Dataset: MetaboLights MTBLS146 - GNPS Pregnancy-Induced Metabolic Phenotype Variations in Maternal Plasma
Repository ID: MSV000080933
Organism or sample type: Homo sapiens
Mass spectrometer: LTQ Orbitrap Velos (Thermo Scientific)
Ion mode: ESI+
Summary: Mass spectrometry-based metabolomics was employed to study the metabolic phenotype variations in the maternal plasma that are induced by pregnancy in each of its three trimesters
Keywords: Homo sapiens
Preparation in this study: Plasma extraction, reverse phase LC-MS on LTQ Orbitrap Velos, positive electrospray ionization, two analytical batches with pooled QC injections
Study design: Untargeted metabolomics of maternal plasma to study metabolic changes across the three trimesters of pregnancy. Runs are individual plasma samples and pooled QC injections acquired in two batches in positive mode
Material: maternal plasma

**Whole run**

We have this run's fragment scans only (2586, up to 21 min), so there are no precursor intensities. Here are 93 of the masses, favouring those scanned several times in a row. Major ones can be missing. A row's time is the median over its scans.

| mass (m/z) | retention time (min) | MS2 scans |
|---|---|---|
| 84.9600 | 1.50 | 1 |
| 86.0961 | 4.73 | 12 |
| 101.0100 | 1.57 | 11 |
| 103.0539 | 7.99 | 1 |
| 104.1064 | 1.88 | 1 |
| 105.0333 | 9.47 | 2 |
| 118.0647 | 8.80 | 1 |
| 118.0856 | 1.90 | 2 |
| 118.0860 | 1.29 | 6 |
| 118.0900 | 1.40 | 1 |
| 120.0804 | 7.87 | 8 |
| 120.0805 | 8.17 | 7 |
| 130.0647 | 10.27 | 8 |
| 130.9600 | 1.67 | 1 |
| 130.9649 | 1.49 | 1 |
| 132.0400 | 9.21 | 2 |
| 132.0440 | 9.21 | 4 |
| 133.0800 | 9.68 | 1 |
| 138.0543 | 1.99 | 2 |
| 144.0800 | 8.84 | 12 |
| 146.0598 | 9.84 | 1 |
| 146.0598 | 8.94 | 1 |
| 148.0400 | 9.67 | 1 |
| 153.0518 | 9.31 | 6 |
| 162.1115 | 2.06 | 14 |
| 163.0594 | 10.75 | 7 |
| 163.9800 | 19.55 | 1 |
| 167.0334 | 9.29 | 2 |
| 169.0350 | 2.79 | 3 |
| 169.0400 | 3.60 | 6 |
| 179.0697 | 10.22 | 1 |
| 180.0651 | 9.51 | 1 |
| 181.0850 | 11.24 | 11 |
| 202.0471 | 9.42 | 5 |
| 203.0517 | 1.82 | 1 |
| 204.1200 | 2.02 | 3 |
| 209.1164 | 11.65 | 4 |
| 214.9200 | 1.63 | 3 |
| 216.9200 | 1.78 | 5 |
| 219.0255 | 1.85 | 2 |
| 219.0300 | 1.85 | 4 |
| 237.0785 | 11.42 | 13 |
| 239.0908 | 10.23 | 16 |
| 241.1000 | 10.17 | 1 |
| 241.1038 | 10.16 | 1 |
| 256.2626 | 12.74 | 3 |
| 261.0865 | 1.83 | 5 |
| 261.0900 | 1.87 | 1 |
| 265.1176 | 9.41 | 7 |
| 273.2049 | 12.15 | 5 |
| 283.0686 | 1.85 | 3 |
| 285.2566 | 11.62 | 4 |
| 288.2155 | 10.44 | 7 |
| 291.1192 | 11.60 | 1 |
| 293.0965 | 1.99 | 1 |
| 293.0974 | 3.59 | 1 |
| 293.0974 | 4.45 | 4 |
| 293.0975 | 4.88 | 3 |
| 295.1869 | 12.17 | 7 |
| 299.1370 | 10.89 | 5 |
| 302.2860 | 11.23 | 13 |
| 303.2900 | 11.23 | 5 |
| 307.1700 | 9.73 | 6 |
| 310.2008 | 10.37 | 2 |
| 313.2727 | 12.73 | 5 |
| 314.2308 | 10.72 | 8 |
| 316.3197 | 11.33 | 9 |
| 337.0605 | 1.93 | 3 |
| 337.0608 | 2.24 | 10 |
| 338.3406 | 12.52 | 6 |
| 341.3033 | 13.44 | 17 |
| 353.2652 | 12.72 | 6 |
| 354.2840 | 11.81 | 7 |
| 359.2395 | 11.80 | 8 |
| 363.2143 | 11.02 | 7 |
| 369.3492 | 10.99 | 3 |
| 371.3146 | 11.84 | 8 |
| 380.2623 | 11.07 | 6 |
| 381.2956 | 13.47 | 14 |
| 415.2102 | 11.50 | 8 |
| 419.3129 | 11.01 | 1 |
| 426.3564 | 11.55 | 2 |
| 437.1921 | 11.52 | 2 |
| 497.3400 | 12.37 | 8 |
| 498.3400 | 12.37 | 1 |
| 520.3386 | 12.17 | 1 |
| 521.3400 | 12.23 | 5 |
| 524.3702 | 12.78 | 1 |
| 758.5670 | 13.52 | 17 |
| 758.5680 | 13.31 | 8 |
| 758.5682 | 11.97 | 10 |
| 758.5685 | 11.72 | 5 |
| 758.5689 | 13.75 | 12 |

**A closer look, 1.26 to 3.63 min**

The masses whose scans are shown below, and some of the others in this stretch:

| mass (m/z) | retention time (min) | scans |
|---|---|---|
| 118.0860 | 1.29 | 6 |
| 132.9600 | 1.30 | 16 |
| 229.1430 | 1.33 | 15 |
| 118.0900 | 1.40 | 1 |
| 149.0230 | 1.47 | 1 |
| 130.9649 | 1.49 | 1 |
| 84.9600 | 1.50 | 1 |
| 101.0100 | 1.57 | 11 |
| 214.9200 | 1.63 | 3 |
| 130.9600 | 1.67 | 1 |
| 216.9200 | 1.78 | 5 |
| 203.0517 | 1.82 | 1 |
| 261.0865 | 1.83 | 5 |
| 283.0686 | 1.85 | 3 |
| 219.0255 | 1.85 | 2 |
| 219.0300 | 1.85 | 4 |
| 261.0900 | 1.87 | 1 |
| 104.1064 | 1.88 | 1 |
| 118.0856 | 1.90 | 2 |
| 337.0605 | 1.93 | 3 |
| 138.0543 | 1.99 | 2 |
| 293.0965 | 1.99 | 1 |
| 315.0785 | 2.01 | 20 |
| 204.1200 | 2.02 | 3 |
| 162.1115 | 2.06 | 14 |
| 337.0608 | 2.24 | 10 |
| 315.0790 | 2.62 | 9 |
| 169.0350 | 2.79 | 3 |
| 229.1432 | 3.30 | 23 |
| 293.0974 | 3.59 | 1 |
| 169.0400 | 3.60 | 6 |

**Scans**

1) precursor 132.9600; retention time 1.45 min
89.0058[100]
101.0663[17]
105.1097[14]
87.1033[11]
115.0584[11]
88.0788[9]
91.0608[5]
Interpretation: Likely inorganic or metal-containing ion. A better scan would help confirm this. (p = 0.78)

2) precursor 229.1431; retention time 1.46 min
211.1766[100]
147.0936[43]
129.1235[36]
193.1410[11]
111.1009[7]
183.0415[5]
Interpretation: Best ion formula, uncertain: C12H21O4+. A better scan would help confirm this. Some main peaks are unassigned, so the spectrum may be mixed.

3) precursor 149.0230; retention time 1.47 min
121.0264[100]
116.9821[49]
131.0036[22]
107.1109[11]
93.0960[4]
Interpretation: Best ion formula, uncertain: C8H5O3+. A better scan would help confirm this.

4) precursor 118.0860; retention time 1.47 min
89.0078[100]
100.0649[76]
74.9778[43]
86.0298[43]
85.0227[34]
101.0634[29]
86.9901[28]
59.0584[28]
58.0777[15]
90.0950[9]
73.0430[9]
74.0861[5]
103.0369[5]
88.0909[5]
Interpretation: Best ion formula, uncertain: C5H12NO2+. Some main peaks are unassigned, so the spectrum may be mixed.

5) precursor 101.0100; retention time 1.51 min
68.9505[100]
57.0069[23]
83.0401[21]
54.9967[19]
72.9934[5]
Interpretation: Likely inorganic or metal-containing ion. A better scan would help confirm this. (p = 0.78)

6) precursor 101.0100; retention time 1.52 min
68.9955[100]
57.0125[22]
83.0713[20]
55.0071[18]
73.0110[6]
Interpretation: Likely inorganic or metal-containing ion. A better scan would help confirm this. (p = 0.78)

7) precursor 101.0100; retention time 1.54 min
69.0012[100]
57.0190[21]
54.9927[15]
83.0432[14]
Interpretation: Likely inorganic or metal-containing ion. A better scan would help confirm this. (p = 0.78)

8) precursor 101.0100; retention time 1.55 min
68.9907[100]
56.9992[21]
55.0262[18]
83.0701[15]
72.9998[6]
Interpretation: Likely inorganic or metal-containing ion. A better scan would help confirm this. (p = 0.78)

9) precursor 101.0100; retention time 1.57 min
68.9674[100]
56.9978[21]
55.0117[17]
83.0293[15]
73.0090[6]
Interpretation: Likely inorganic or metal-containing ion. A better scan would help confirm this. (p = 0.78)

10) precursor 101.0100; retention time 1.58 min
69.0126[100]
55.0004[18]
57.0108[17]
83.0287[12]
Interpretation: Likely inorganic or metal-containing ion. A better scan would help confirm this. (p = 0.78)

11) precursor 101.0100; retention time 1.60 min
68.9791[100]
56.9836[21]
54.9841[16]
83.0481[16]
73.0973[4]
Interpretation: Likely inorganic or metal-containing ion. A better scan would help confirm this. (p = 0.78)

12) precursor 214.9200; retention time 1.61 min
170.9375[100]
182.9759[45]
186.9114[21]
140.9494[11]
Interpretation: Likely inorganic or metal-containing ion. A better scan would help confirm this. (p = 0.78)

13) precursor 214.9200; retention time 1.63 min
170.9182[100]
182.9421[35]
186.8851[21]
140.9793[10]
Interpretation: Likely inorganic or metal-containing ion. A better scan would help confirm this. (p = 0.78)

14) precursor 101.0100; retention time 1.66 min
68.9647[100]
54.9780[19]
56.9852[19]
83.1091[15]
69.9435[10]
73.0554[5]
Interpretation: Likely inorganic or metal-containing ion. A better scan would help confirm this. (p = 0.78)

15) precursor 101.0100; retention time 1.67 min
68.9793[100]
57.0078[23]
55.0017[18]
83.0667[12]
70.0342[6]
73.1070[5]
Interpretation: Likely inorganic or metal-containing ion. A better scan would help confirm this. (p = 0.78)

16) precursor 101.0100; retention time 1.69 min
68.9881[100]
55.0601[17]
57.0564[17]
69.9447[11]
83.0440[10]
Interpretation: Likely inorganic or metal-containing ion. A better scan would help confirm this. (p = 0.78)

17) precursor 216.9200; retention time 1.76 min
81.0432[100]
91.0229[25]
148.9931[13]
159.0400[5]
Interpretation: Likely inorganic or metal-containing ion. A better scan would help confirm this. (p = 0.78)

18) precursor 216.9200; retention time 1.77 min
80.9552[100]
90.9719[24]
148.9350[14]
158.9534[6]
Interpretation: Likely inorganic or metal-containing ion. (p = 0.80)

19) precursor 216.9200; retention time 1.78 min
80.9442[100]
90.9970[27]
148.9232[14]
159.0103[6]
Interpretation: Likely inorganic or metal-containing ion. (p = 0.65)

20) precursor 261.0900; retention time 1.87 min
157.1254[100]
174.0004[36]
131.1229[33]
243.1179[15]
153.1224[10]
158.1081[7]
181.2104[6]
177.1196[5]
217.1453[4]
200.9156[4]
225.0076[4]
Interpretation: Best ion formula, uncertain: C8H18N2NaO4S+. A better scan would help confirm this. Some main peaks are unassigned, so the spectrum may be mixed.

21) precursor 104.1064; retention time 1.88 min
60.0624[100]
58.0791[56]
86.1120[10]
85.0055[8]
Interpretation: Best ion formula, uncertain: C5H14NO+. A better scan would help confirm this. Some main peaks are unassigned, so the spectrum may be mixed.

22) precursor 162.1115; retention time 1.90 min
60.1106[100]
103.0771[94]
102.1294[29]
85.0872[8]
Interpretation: Best ion formula, uncertain: C7H16NO3+. A better scan would help confirm this. Some main peaks are unassigned, so the spectrum may be mixed.

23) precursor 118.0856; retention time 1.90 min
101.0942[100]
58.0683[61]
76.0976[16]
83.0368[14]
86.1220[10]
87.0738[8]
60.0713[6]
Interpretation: Best ion formula, uncertain: C5H12NO2+. Some main peaks are unassigned, so the spectrum may be mixed.

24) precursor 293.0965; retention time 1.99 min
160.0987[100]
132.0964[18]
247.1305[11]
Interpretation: The ion is C10H17N2O8+. A better scan would help confirm this.

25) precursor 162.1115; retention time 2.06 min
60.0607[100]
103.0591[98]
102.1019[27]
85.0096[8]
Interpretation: Best ion formula, uncertain: C7H16NO3+. A better scan would help confirm this. Some main peaks are unassigned, so the spectrum may be mixed.

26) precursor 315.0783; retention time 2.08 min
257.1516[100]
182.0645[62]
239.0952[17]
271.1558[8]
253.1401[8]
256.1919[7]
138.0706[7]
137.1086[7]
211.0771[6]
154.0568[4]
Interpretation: Best ion formula, uncertain: C10H16N2NaO8+. A better scan would help confirm this. Some main peaks are unassigned, so the spectrum may be mixed.

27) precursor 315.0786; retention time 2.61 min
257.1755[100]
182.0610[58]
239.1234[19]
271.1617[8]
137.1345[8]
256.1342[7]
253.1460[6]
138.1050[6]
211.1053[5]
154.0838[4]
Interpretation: Best ion formula, uncertain: C10H16N2NaO8+. A better scan would help confirm this. Some main peaks are unassigned, so the spectrum may be mixed.

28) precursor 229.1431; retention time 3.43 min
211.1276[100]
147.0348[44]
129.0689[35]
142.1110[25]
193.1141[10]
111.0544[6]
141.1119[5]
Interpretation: Best ion formula, uncertain: C12H21O4+. A better scan would help confirm this. Some main peaks are unassigned, so the spectrum may be mixed.

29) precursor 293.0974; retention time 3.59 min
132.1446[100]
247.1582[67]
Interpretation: Best ion formula, uncertain: C10H17N2O8+. Another ion of the same compound would help confirm this. Some main peaks are unassigned, so the spectrum may be mixed.

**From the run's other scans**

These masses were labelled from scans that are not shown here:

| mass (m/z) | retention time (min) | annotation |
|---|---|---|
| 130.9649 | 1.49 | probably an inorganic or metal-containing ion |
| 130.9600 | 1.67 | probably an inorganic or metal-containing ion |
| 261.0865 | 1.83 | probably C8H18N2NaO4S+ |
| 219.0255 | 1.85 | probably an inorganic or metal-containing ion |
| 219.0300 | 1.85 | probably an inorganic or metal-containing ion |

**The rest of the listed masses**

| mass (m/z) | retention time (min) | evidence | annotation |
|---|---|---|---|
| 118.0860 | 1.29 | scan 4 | tentatively C5H12NO2+ (the spectrum may be mixed) |
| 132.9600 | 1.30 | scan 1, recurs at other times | probably an inorganic or metal-containing ion (perhaps background, or a peak's tail) |
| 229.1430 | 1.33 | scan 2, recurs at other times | tentatively C12H21O4+ (the spectrum may be mixed) (perhaps background, or a peak's tail) |
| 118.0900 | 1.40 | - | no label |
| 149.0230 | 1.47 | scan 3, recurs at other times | tentatively C8H5O3+ (perhaps background, or a peak's tail) |
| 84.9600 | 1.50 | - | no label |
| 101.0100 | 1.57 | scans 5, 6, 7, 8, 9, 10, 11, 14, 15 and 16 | probably an inorganic or metal-containing ion |
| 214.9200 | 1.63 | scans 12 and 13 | probably an inorganic or metal-containing ion |
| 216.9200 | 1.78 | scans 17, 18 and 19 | probably an inorganic or metal-containing ion |
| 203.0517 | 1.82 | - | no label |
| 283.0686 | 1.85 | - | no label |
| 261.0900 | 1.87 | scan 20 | tentatively C8H18N2NaO4S+ (the spectrum may be mixed) |
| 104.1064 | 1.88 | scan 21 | tentatively C5H14NO+ (the spectrum may be mixed) |
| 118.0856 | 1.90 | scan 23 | tentatively C5H12NO2+ (the spectrum may be mixed) |
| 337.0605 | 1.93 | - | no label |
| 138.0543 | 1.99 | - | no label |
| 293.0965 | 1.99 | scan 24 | probably C10H17N2O8+ |
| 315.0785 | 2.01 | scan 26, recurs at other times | tentatively C10H16N2NaO8+ (the spectrum may be mixed) (perhaps background, or a peak's tail) |
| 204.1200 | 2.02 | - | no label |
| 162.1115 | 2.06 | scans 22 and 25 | tentatively C7H16NO3+ (the spectrum may be mixed) |
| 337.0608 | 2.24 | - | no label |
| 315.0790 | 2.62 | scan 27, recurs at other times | tentatively C10H16N2NaO8+ (the spectrum may be mixed) (perhaps background, or a peak's tail) |
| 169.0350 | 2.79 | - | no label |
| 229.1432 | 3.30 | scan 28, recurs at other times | tentatively C12H21O4+ (the spectrum may be mixed) (perhaps background, or a peak's tail) |
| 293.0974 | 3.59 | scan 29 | tentatively C10H17N2O8+ (the spectrum may be mixed) |
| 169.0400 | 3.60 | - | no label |